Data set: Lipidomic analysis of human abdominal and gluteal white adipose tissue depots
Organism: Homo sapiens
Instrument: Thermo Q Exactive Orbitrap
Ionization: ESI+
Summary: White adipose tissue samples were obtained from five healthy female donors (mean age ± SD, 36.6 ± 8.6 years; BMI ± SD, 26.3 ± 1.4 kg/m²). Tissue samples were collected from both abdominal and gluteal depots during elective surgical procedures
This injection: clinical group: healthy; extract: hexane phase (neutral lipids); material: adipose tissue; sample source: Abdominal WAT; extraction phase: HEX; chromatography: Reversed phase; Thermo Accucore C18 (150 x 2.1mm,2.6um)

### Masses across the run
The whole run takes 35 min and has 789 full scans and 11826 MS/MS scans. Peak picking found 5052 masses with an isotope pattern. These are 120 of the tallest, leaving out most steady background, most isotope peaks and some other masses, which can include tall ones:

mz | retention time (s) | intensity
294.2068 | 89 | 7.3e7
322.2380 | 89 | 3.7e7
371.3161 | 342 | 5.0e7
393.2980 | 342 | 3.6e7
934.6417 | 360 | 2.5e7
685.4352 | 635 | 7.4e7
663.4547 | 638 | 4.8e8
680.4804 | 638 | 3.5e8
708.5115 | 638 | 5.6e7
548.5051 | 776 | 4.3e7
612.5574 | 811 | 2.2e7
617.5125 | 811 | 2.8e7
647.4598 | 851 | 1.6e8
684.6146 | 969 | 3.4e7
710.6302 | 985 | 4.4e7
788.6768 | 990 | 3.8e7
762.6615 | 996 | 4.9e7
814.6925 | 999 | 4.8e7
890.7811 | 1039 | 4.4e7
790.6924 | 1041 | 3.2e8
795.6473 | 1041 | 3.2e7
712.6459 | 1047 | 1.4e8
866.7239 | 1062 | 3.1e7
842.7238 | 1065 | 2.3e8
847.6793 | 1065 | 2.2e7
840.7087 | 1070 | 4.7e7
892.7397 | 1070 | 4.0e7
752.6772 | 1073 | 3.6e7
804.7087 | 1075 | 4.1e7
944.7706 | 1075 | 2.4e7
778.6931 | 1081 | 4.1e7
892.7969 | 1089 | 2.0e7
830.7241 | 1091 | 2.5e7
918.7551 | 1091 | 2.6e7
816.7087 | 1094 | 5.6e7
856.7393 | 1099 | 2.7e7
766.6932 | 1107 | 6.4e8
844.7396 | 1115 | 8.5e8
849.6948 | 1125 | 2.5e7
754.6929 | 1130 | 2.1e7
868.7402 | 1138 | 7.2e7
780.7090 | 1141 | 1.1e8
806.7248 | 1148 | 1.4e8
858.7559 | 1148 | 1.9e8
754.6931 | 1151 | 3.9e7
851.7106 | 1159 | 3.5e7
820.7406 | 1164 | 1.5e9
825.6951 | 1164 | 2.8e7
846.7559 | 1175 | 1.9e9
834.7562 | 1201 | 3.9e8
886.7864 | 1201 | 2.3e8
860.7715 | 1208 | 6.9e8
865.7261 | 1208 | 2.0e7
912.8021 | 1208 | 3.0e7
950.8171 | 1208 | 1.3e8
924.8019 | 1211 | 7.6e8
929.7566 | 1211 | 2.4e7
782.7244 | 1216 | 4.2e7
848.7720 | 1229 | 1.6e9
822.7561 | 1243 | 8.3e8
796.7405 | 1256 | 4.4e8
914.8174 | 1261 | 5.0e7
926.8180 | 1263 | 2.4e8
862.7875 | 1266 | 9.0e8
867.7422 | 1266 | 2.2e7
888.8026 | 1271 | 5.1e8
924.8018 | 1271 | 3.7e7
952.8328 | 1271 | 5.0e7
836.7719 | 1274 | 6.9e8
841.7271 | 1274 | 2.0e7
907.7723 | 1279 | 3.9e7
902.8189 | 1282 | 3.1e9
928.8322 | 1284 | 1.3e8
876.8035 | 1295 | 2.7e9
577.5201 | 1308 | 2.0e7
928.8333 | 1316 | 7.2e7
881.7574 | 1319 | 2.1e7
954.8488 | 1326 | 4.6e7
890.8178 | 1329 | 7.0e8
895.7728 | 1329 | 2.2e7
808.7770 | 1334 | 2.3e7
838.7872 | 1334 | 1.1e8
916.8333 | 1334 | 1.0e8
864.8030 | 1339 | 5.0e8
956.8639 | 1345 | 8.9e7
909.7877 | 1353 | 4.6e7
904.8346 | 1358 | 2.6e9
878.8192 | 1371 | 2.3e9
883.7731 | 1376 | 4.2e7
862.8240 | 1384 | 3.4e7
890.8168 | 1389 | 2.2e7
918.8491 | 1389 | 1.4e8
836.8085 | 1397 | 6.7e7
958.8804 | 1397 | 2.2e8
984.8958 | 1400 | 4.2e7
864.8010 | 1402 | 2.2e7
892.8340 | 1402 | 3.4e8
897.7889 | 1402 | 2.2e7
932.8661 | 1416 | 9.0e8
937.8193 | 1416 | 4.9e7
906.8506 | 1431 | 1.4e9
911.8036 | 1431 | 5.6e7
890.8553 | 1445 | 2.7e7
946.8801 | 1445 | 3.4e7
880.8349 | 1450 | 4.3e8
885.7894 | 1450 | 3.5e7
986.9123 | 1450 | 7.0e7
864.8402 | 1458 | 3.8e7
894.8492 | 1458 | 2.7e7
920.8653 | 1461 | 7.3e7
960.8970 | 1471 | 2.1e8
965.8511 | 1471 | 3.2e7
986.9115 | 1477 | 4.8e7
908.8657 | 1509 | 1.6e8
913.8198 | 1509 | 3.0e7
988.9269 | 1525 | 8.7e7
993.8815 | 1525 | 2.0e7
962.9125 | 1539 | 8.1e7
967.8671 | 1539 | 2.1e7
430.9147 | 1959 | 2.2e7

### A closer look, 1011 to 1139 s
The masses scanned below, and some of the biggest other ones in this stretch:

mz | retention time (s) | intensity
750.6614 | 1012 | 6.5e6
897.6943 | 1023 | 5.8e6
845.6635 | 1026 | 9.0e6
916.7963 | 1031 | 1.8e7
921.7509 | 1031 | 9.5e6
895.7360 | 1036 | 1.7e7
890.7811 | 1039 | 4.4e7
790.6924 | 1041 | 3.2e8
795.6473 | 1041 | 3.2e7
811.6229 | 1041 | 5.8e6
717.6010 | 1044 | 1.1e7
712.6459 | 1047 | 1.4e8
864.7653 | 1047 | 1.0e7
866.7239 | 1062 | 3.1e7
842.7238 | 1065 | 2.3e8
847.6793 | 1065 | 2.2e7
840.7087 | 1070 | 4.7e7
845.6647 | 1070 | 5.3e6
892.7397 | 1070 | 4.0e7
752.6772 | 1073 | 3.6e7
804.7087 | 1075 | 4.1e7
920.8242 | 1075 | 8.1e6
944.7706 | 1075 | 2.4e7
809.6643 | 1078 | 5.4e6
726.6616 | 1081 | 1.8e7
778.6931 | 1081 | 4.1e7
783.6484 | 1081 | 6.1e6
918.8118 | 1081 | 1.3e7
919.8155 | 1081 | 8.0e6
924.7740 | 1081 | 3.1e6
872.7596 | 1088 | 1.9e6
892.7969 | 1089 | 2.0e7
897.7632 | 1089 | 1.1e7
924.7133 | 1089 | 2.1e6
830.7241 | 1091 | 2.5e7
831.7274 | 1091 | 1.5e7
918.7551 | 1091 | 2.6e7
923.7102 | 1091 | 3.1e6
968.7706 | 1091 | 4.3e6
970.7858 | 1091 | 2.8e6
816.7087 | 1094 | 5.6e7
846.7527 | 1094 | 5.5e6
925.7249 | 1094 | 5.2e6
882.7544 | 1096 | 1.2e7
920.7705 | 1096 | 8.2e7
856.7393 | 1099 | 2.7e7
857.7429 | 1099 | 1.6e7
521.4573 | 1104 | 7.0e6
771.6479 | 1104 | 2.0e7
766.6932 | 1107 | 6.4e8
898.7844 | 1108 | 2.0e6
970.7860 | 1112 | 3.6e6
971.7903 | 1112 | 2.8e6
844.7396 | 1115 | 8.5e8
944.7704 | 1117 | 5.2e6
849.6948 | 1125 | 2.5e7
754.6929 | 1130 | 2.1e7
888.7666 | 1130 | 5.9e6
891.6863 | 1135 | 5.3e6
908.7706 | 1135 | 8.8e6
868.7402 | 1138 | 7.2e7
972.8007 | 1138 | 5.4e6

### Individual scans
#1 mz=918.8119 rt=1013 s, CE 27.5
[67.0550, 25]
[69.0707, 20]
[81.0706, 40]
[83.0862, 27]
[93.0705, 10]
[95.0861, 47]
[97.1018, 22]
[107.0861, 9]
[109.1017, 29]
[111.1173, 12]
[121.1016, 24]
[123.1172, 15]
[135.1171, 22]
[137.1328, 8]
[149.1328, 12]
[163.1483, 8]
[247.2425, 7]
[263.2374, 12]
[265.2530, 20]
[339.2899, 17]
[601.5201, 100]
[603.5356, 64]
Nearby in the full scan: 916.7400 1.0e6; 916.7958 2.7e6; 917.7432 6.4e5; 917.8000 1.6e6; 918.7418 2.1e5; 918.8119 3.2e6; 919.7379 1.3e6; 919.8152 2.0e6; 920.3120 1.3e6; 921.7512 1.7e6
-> Best ion formula, uncertain: C57H108NO7+.
Peak assignments:
  603.5356 C39H71O4+
  601.5201 C39H69O4+
  339.2899 C21H39O3+
  265.2530 C18H33O+
  263.2374 C18H31O+
  247.2425 C18H31+
  163.1483 C12H19+
  111.1173 C8H15+
  109.1017 C8H13+
  107.0861 C8H11+
  97.1018 C7H13+
  95.0861 C7H11+
  93.0705 C7H9+
  83.0862 C6H11+
  81.0706 C6H9+
  69.0707 C5H9+
  67.0550 C5H7+

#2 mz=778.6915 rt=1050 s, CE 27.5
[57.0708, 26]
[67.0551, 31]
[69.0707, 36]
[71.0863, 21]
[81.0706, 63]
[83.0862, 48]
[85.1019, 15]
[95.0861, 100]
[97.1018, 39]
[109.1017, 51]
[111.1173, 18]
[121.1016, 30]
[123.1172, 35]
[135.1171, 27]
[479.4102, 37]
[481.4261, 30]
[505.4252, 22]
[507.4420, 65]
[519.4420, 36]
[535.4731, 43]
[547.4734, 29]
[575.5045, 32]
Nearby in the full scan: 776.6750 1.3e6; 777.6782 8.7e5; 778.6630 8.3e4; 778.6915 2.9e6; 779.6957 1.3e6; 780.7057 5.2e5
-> triacylglycerol; TG 45:2; C48H88O6; [M+NH4]+.
Peak assignments:
  575.5045 C37H67O4+
  547.4734 C35H63O4+
  535.4731 C34H63O4+
  519.4420 C33H59O4+
  507.4420 C32H59O4+
  481.4261 C30H57O4+
  479.4102 C30H55O4+
  111.1173 C8H15+
  109.1017 C8H13+
  97.1018 C7H13+
  95.0861 C7H11+
  85.1019 C6H13+
  83.0862 C6H11+
  81.0706 C6H9+
  71.0863 C5H11+
  69.0707 C5H9+
  67.0551 C5H7+
  57.0708 C4H9+

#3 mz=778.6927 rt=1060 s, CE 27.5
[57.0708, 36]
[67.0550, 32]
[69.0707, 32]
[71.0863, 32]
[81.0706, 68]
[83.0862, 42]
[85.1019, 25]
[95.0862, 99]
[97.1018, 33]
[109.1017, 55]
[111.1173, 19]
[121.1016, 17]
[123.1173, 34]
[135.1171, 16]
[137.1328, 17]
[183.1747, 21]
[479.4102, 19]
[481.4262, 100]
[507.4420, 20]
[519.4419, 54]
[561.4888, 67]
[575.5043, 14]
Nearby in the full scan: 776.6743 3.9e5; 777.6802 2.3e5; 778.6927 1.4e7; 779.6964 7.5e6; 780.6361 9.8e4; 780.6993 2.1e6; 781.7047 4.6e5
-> Lipid: TG 45:2 (C48H88O6, [M+NH4]+). Only the total of carbons and double bonds is known.
Peak assignments:
  575.5043 C37H67O4+
  561.4888 C36H65O4+
  519.4419 C33H59O4+
  507.4420 C32H59O4+
  481.4262 C30H57O4+
  479.4102 C30H55O4+
  183.1747 C12H23O+
  111.1173 C8H15+
  109.1017 C8H13+
  97.1018 C7H13+
  95.0862 C7H11+
  85.1019 C6H13+
  83.0862 C6H11+
  81.0706 C6H9+
  71.0863 C5H11+
  69.0707 C5H9+
  67.0550 C5H7+
  57.0708 C4H9+

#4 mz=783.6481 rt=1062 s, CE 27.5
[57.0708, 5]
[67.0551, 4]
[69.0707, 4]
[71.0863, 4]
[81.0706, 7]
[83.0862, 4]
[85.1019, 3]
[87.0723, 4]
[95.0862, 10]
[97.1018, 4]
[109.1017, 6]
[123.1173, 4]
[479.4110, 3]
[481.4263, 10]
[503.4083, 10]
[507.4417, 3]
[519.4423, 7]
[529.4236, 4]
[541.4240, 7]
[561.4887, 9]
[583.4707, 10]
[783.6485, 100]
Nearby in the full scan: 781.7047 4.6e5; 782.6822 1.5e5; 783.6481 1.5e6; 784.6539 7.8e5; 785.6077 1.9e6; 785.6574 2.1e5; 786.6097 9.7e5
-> Appears at about the same time as scan 2, and together they fit one molecule, C48H88O6, as [M+NH4]+ there and [M+Na]+ here. The ion is then C48H88NaO6+.
Peak assignments:
  783.6485 C48H88NaO6+ precursor
  583.4707 C36H64NaO4+
  541.4240 C33H58NaO4+
  529.4236 C32H58NaO4+
  503.4083 C30H56NaO4+
  109.1017 C8H13+
  97.1018 C7H13+
  95.0862 C7H11+
  85.1019 C6H13+
  83.0862 C6H11+
  81.0706 C6H9+
  71.0863 C5H11+
  69.0707 C5H9+
  67.0551 C5H7+
  57.0708 C4H9+

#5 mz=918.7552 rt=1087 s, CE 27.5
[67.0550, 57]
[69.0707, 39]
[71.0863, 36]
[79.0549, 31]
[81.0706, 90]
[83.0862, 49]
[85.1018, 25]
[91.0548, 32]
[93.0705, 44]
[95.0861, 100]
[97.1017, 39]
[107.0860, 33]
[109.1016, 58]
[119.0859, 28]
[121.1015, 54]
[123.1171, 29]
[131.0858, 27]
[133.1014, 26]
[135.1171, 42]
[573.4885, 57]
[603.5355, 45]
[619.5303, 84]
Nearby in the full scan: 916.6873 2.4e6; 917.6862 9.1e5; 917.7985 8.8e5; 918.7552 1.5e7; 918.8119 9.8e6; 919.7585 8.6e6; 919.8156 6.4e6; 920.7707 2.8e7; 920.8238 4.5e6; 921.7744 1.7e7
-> Level 3: TG 56:9 | C59H96O6 | [M+NH4]+.
Peak assignments:
  603.5355 C39H71O4+
  573.4885 C37H65O4+
  133.1014 C10H13+
  131.0858 C10H11+
  119.0859 C9H11+
  109.1016 C8H13+
  107.0860 C8H11+
  97.1017 C7H13+
  95.0861 C7H11+
  93.0705 C7H9+
  91.0548 C7H7+
  85.1018 C6H13+
  83.0862 C6H11+
  81.0706 C6H9+
  79.0549 C6H7+
  71.0863 C5H11+
  69.0707 C5H9+
  67.0550 C5H7+

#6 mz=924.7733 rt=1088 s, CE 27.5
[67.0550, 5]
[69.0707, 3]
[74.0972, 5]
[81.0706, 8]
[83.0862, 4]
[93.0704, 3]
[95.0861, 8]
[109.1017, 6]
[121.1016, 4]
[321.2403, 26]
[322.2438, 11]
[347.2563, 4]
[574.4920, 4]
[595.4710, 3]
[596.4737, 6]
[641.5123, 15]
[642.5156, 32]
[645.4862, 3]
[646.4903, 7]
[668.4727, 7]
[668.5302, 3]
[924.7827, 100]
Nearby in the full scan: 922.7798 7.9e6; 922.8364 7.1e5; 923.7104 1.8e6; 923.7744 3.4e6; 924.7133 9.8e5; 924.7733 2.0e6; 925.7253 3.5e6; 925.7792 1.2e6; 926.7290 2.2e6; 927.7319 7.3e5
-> Best ion formula, uncertain: C57H104NaO7+. The selected precursor is its M+1 isotope peak.

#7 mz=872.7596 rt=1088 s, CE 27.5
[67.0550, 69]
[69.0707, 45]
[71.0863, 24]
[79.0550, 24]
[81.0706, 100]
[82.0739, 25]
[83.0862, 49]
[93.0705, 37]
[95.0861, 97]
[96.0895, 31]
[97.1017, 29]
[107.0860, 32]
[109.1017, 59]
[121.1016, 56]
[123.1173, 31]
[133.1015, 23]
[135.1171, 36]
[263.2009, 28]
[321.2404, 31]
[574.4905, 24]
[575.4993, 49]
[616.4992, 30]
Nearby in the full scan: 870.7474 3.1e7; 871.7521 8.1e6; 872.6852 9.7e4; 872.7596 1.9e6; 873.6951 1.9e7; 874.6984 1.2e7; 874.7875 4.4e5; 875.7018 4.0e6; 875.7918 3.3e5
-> Small ions: 133.1015 C10H13+, 109.1017 C8H13+, 107.0860 C8H11+, 97.1017 C7H13+, 95.0861 C7H11+, 93.0705 C7H9+, 83.0862 C6H11+, 81.0706 C6H9+, 79.0550 C6H7+, 71.0863 C5H11+, 69.0707 C5H9+, 67.0550 C5H7+.

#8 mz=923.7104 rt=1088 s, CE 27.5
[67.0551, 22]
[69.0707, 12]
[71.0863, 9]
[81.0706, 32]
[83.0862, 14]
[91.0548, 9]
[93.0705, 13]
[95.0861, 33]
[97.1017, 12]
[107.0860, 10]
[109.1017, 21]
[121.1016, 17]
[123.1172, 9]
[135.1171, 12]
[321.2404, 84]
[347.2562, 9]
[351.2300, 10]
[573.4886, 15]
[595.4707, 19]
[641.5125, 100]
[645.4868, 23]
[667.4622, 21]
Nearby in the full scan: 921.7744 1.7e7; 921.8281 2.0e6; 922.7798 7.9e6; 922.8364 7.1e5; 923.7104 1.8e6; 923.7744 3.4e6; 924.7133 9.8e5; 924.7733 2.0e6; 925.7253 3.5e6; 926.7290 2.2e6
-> Comes out with scan 5, and together they fit one molecule, C59H96O6, as [M+NH4]+ there and [M+Na]+ here. The ion is then C59H96NaO6+.
Peak assignments:
  645.4868 C41H66NaO4+
  641.5125 C39H70NaO5+
  595.4707 C37H64NaO4+
  351.2300 C22H32NaO2+
  347.2562 C20H36NaO3+
  321.2404 C18H34NaO3+
  109.1017 C8H13+
  107.0860 C8H11+
  97.1017 C7H13+
  95.0861 C7H11+
  93.0705 C7H9+
  91.0548 C7H7+
  83.0862 C6H11+
  81.0706 C6H9+
  71.0863 C5H11+
  69.0707 C5H9+
  67.0551 C5H7+

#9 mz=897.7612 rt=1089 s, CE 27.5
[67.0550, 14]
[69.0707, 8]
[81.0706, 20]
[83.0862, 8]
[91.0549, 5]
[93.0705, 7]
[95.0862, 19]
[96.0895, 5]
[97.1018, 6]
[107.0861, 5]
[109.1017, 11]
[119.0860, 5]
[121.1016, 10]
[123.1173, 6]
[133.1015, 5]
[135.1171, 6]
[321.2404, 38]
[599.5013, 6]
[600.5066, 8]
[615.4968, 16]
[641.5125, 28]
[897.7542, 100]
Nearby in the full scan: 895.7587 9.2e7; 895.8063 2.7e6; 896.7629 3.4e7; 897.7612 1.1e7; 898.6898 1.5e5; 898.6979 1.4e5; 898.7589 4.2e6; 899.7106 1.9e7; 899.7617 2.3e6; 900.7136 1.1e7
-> Small ions: 133.1015 C10H13+, 119.0860 C9H11+, 109.1017 C8H13+, 107.0861 C8H11+, 97.1018 C7H13+, 95.0862 C7H11+, 93.0705 C7H9+, 91.0549 C7H7+, 83.0862 C6H11+, 81.0706 C6H9+, 69.0707 C5H9+, 67.0550 C5H7+.

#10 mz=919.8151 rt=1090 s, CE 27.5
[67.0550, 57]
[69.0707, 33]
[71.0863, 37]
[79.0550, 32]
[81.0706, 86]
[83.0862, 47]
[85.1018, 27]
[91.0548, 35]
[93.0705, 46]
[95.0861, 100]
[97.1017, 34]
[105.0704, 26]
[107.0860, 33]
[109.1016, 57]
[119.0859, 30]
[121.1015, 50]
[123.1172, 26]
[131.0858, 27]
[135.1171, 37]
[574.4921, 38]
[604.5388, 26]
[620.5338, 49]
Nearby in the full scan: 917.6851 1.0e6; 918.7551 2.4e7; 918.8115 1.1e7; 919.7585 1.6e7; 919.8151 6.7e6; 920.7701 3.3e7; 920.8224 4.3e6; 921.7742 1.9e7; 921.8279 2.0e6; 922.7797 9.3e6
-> Best ion formula, uncertain: C57H108NO7+. The spectrum may be mixed.

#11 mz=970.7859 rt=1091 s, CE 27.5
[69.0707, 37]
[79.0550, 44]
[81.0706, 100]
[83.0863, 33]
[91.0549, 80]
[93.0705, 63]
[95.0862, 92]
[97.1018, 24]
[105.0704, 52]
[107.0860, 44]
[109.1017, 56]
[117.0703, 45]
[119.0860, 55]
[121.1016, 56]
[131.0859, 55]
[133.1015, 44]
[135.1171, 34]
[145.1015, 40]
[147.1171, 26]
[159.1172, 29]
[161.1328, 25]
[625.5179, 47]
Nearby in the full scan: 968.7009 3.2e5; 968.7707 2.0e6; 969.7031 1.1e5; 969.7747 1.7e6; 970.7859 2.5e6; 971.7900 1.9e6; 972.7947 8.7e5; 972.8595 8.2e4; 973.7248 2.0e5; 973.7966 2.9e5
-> Best ion formula, uncertain: C63H104NO6+.
Peak assignments:
  161.1328 C12H17+
  159.1172 C12H15+
  147.1171 C11H15+
  145.1015 C11H13+
  133.1015 C10H13+
  131.0859 C10H11+
  119.0860 C9H11+
  117.0703 C9H9+
  109.1017 C8H13+
  107.0860 C8H11+
  105.0704 C8H9+
  97.1018 C7H13+
  95.0862 C7H11+
  93.0705 C7H9+
  91.0549 C7H7+
  83.0863 C6H11+
  81.0706 C6H9+
  79.0550 C6H7+
  69.0707 C5H9+

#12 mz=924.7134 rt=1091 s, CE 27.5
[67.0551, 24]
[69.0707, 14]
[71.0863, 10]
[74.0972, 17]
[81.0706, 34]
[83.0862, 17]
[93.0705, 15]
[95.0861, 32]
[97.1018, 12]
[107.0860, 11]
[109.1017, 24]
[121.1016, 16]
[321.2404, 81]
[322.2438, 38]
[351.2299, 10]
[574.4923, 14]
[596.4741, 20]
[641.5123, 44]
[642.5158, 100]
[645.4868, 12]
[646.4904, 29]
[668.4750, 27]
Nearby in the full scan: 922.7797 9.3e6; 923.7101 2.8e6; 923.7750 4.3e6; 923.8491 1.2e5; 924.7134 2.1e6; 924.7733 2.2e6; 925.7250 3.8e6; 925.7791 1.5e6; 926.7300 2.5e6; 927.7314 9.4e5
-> Small ions: 109.1017 C8H13+, 107.0860 C8H11+, 97.1018 C7H13+, 95.0861 C7H11+, 93.0705 C7H9+, 83.0862 C6H11+, 81.0706 C6H9+, 74.0972 C4H12N+, 71.0863 C5H11+, 69.0707 C5H9+, 67.0551 C5H7+. The spectrum may be mixed.

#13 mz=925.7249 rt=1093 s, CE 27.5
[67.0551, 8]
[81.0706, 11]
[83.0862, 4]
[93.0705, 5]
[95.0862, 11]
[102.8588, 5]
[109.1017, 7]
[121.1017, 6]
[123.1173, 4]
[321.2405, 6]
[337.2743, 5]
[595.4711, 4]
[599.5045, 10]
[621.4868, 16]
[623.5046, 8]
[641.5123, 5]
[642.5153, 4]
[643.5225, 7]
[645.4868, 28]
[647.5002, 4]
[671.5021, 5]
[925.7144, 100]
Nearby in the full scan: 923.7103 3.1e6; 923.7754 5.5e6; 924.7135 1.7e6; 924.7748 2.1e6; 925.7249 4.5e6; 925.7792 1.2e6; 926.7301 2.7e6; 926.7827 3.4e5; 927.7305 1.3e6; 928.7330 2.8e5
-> Ion C59H98NaO6+, likely [M+Na]+ of C59H98O6; structure open. This scan alone may not settle the call. Confidence 0.75.
Peak assignments:
  671.5021 C43H68NaO4+
  645.4868 C41H66NaO4+
  641.5123 C39H70NaO5+
  621.4868 C39H66NaO4+
  595.4711 C37H64NaO4+
  321.2405 C18H34NaO3+
  109.1017 C8H13+
  95.0862 C7H11+
  93.0705 C7H9+
  83.0862 C6H11+
  81.0706 C6H9+
  67.0551 C5H7+

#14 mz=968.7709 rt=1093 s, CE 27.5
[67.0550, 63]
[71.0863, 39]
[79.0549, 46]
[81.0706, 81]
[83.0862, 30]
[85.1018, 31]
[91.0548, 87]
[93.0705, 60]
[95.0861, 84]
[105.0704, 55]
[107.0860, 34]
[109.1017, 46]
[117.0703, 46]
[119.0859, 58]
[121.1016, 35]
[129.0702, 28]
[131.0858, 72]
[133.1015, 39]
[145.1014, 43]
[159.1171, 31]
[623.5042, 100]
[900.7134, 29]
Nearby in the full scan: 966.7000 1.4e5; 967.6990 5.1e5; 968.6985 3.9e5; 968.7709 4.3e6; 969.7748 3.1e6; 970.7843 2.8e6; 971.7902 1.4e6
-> Composition C63H102NO6+; not identified further. Confidence 1.00.
Peak assignments:
  900.7134 C58H94NO6+ (C5H8 lost)
  623.5042 C41H67O4+
  159.1171 C12H15+
  145.1014 C11H13+
  133.1015 C10H13+
  131.0858 C10H11+
  129.0702 C10H9+
  119.0859 C9H11+
  117.0703 C9H9+
  109.1017 C8H13+
  107.0860 C8H11+
  105.0704 C8H9+
  95.0861 C7H11+
  93.0705 C7H9+
  91.0548 C7H7+
  85.1018 C6H13+
  83.0862 C6H11+
  81.0706 C6H9+
  79.0549 C6H7+
  71.0863 C5H11+
  67.0550 C5H7+

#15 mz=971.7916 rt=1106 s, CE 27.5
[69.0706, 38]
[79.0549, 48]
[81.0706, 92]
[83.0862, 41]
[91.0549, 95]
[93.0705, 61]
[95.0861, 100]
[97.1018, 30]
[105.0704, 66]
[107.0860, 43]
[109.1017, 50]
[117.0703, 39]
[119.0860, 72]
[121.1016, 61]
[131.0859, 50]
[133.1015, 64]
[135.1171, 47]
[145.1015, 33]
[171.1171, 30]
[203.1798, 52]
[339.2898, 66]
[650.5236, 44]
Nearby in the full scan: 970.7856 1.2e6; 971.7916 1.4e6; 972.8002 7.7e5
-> Best ion formula, uncertain: C63H104NO6+.

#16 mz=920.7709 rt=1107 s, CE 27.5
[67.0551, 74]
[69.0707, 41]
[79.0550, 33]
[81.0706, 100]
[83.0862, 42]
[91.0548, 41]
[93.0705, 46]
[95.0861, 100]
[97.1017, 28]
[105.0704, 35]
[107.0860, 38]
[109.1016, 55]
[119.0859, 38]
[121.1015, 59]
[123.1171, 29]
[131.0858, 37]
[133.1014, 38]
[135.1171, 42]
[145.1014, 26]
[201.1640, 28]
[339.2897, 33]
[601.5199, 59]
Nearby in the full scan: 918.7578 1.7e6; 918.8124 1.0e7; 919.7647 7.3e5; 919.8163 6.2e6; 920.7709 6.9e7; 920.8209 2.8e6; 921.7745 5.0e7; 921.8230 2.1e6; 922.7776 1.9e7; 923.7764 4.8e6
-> This mass peaks at the same time as that of scan 13, and the two masses fit one molecule, C59H98O6, as [M+Na]+ there and [M+NH4]+ here. Lipid: TG 56:8 (C59H98O6, [M+NH4]+).
Peak assignments:
  601.5199 C39H69O4+
  201.1640 C15H21+
  145.1014 C11H13+
  133.1014 C10H13+
  131.0858 C10H11+
  119.0859 C9H11+
  109.1016 C8H13+
  107.0860 C8H11+
  105.0704 C8H9+
  97.1017 C7H13+
  95.0861 C7H11+
  93.0705 C7H9+
  91.0548 C7H7+
  83.0862 C6H11+
  81.0706 C6H9+
  79.0550 C6H7+
  69.0707 C5H9+
  67.0551 C5H7+

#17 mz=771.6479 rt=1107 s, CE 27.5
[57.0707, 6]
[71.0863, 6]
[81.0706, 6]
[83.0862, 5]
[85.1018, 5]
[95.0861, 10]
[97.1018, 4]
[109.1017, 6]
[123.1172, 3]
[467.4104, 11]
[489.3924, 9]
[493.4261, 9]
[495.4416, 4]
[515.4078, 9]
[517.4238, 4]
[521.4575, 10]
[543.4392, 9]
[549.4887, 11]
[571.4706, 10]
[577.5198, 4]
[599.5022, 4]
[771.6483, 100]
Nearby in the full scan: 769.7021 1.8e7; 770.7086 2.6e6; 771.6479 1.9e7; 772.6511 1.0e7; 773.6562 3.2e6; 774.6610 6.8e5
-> Ion C47H88NaO6+, likely [M+Na]+ of C47H88O6; structure open. Confidence 0.98.
Peak assignments:
  771.6483 C47H88NaO6+ precursor
  599.5022 C37H68NaO4+
  571.4706 C35H64NaO4+
  543.4392 C33H60NaO4+
  517.4238 C31H58NaO4+
  515.4078 C31H56NaO4+
  489.3924 C29H54NaO4+
  109.1017 C8H13+
  97.1018 C7H13+
  95.0861 C7H11+
  85.1018 C6H13+
  83.0862 C6H11+
  81.0706 C6H9+
  71.0863 C5H11+
  57.0707 C4H9+

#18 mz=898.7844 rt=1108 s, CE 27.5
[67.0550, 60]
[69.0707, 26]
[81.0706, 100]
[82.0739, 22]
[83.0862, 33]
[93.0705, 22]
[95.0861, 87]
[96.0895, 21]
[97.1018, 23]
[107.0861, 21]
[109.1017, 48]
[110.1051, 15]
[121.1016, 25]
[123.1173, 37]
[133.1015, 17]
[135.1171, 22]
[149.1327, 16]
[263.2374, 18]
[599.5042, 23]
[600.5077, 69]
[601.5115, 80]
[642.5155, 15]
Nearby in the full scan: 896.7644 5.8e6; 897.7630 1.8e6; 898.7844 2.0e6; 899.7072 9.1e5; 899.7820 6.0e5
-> Composition C57H104NO6+; not identified further. Confidence 1.00.
Peak assignments:
  601.5115 C38H67NO4+•
  599.5042 C39H67O4+
  263.2374 C18H31O+
  133.1015 C10H13+
  109.1017 C8H13+
  107.0861 C8H11+
  97.1018 C7H13+
  95.0861 C7H11+
  93.0705 C7H9+
  83.0862 C6H11+
  81.0706 C6H9+
  69.0707 C5H9+
  67.0550 C5H7+

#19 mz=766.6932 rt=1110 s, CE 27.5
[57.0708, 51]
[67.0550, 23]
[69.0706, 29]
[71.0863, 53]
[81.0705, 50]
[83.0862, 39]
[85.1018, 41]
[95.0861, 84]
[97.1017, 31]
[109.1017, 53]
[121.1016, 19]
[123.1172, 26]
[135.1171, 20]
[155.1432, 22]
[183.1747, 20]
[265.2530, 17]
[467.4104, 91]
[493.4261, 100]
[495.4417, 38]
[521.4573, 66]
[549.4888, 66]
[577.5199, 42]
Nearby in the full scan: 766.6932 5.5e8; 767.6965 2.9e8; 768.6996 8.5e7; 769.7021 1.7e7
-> Comes out with scan 17, and together they fit one molecule, C47H88O6, as [M+Na]+ there and [M+NH4]+ here. Lipid: TG 44:1 (C47H88O6, [M+NH4]+).
Peak assignments:
  577.5199 C37H69O4+
  549.4888 C35H65O4+
  521.4573 C33H61O4+
  495.4417 C31H59O4+
  493.4261 C31H57O4+
  467.4104 C29H55O4+
  265.2530 C18H33O+
  183.1747 C12H23O+
  155.1432 C10H19O+
  109.1017 C8H13+
  97.1017 C7H13+
  95.0861 C7H11+
  85.1018 C6H13+
  83.0862 C6H11+
  81.0705 C6H9+
  71.0863 C5H11+
  69.0706 C5H9+
  67.0550 C5H7+
  57.0708 C4H9+

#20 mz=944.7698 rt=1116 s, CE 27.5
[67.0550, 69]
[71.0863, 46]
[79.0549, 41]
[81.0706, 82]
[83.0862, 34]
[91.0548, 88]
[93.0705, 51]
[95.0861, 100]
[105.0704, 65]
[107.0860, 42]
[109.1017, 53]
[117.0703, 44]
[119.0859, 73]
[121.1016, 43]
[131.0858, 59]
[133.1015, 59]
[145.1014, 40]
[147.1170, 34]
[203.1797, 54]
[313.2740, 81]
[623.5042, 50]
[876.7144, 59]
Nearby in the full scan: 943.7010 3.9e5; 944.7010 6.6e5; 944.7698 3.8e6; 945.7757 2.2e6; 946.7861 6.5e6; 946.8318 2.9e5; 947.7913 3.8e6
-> Composition C61H102NO6+; not identified further. Confidence 0.99.
Peak assignments:
  876.7144 C56H94NO6+ (C5H8 lost)
  623.5042 C41H67O4+
  203.1797 C15H23+
  147.1170 C11H15+
  145.1014 C11H13+
  133.1015 C10H13+
  131.0858 C10H11+
  119.0859 C9H11+
  117.0703 C9H9+
  109.1017 C8H13+
  107.0860 C8H11+
  105.0704 C8H9+
  95.0861 C7H11+
  93.0705 C7H9+
  91.0548 C7H7+
  83.0862 C6H11+
  81.0706 C6H9+
  79.0549 C6H7+
  71.0863 C5H11+
  67.0550 C5H7+

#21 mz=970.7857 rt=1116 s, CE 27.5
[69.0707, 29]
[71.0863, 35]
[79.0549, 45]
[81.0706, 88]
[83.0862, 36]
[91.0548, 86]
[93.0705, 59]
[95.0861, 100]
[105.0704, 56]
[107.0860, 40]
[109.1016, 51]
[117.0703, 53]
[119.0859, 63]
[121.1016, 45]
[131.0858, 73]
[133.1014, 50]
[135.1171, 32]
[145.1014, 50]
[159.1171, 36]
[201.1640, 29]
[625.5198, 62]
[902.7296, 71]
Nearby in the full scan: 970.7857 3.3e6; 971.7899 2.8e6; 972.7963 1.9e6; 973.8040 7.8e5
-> Composition C63H104NO6+; not identified further. Confidence 1.00.
Peak assignments:
  902.7296 C58H96NO6+ (C5H8 lost)
  625.5198 C41H69O4+
  201.1640 C15H21+
  159.1171 C12H15+
  145.1014 C11H13+
  133.1014 C10H13+
  131.0858 C10H11+
  119.0859 C9H11+
  117.0703 C9H9+
  109.1016 C8H13+
  107.0860 C8H11+
  105.0704 C8H9+
  95.0861 C7H11+
  93.0705 C7H9+
  91.0548 C7H7+
  83.0862 C6H11+
  81.0706 C6H9+
  79.0549 C6H7+
  71.0863 C5H11+
  69.0707 C5H9+

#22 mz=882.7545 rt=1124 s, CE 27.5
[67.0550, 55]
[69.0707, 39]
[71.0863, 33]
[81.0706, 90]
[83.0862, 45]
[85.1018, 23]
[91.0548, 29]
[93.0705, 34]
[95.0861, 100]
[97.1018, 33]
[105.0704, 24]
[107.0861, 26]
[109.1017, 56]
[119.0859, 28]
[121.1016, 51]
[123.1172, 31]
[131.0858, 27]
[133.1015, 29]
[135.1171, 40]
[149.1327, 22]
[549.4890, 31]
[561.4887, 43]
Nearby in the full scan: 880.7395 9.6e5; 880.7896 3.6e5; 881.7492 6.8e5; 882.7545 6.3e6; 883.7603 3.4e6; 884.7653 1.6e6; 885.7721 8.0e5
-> Ion C56H100NO6+, likely [M+NH4]+ of C56H96O6; structure open. Confidence 0.97.
Peak assignments:
  561.4887 C36H65O4+
  549.4890 C35H65O4+
  133.1015 C10H13+
  131.0858 C10H11+
  119.0859 C9H11+
  109.1017 C8H13+
  107.0861 C8H11+
  105.0704 C8H9+
  97.1018 C7H13+
  95.0861 C7H11+
  93.0705 C7H9+
  91.0548 C7H7+
  85.1018 C6H13+
  83.0862 C6H11+
  81.0706 C6H9+
  71.0863 C5H11+
  69.0707 C5H9+
  67.0550 C5H7+

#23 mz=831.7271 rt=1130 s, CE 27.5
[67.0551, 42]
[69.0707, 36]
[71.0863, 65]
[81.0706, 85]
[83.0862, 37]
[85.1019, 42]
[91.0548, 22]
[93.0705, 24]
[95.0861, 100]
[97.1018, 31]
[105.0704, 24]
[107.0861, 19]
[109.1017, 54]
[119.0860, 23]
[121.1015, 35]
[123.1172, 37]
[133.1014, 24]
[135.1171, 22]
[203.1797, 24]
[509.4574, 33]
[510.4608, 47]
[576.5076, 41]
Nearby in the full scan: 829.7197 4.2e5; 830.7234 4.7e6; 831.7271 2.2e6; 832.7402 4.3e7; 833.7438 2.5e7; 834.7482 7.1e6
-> Best ion formula, uncertain: C52H96NO6+.

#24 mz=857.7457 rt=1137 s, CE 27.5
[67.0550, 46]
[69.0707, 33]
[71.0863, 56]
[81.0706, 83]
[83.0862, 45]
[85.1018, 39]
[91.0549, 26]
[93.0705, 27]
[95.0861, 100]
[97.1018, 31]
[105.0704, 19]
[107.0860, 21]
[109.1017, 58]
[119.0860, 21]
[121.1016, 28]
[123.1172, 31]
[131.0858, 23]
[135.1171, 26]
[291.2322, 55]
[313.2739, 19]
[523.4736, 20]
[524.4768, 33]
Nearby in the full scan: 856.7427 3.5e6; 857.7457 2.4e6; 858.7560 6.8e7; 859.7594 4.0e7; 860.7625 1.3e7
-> Best ion formula, uncertain: C54H98NO6+.

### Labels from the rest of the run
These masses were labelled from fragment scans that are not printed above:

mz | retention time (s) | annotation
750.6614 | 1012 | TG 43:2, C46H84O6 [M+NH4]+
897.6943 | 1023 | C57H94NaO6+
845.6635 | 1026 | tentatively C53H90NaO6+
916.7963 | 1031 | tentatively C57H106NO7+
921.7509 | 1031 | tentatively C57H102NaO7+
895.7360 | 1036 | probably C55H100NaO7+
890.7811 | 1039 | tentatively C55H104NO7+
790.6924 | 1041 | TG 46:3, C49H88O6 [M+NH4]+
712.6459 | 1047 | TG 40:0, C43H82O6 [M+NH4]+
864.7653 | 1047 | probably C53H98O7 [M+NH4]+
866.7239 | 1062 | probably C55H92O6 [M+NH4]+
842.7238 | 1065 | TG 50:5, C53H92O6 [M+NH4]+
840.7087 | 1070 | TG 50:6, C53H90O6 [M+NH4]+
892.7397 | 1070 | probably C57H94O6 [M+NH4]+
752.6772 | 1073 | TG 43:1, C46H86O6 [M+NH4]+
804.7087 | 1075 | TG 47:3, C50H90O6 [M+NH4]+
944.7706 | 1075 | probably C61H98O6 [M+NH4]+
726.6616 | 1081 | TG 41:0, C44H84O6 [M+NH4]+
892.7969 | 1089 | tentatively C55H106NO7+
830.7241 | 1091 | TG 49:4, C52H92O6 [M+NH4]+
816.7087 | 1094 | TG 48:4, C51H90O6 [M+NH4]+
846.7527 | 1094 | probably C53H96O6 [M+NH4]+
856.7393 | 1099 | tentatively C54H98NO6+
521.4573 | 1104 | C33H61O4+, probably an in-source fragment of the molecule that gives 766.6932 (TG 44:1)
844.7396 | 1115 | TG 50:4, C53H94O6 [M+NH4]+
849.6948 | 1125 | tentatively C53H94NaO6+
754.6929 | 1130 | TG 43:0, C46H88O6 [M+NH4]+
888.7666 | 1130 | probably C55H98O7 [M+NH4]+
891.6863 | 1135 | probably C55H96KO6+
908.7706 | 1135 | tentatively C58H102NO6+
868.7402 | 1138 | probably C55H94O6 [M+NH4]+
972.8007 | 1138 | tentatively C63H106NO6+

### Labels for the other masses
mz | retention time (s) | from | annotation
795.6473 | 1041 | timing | probably [M+Na]+ of the molecule that gives 790.6924 (TG 46:3)
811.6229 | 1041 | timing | probably [M+K]+ of the molecule that gives 790.6924 (TG 46:3)
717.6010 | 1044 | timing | probably [M+Na]+ of the molecule that gives 712.6459 (TG 40:0)
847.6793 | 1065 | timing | probably [M+Na]+ of the molecule that gives 842.7238 (TG 50:5)
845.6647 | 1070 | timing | probably [M+Na]+ of the molecule that gives 840.7087 (TG 50:6)
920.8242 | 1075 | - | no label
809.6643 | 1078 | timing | probably [M+Na]+ of the molecule that gives 804.7087 (TG 47:3)
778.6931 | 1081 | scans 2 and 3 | TG 45:2, C48H88O6 [M+NH4]+
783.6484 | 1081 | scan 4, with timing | probably [M+Na]+ of the molecule that gives 778.6931 (TG 45:2)
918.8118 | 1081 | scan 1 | tentatively C57H108NO7+
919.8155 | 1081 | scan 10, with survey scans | probably an isotope peak of 918.8118
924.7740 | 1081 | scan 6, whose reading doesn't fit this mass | no label
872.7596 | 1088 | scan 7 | no label
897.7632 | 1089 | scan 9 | no label
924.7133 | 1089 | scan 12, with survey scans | probably an isotope peak of 923.7102
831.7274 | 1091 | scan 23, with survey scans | probably an isotope peak of 830.7241
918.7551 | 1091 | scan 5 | TG 56:9, C59H96O6 [M+NH4]+
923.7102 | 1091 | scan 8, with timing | probably [M+Na]+ of the molecule that gives 918.7551 (TG 56:9)
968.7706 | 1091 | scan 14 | C63H102NO6+
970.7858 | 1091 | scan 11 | tentatively C63H104NO6+
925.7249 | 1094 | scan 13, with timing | probably [M+Na]+ of the molecule that gives 920.7705 (TG 56:8)
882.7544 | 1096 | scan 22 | probably C56H96O6 [M+NH4]+
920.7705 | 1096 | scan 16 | TG 56:8, C59H98O6 [M+NH4]+
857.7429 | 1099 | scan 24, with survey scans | probably an isotope peak of 856.7393
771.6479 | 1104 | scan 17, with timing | probably [M+Na]+ of the molecule that gives 766.6932 (TG 44:1)
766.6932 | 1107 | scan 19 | TG 44:1, C47H88O6 [M+NH4]+
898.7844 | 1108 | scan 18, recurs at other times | C57H104NO6+ (perhaps background, or a peak's tail)
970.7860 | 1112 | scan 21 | C63H104NO6+
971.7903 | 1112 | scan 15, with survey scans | probably an isotope peak of 970.7860
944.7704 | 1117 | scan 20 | C61H102NO6+

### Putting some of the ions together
- At 1041 s, 3 masses probably come from one molecule, TG 46:3 (C49H88O6): 790.6924 [M+NH4]+, 795.6473 [M+Na]+ and 811.6229 [M+K]+.
- At 1047 s, 2 masses probably come from one molecule, TG 40:0 (C43H82O6): 712.6459 [M+NH4]+ and 717.6010 [M+Na]+.
- At 1065 s, 2 masses probably come from one molecule, TG 50:5 (C53H92O6): 842.7238 [M+NH4]+ and 847.6793 [M+Na]+.
- At 1070 s, 2 masses probably come from one molecule, TG 50:6 (C53H90O6): 840.7087 [M+NH4]+ and 845.6647 [M+Na]+.
- At 1075 s, 2 masses probably come from one molecule, TG 47:3 (C50H90O6): 804.7087 [M+NH4]+ and 809.6643 [M+Na]+.
- At 1081 s, 2 masses probably come from one molecule, TG 45:2 (C48H88O6): 778.6931 [M+NH4]+ and 783.6484 [M+Na]+.
- At 1091 s, 2 masses probably come from one molecule, TG 56:9 (C59H96O6): 918.7551 [M+NH4]+ and 923.7102 [M+Na]+.
- At 1096 s, 2 masses probably come from one molecule, TG 56:8 (C59H98O6): 920.7705 [M+NH4]+ and 925.7249 [M+Na]+.
- At 1107 s, 3 masses probably come from one molecule, TG 44:1 (C47H88O6): 766.6932 [M+NH4]+, 771.6479 [M+Na]+ and 521.4573 fragment.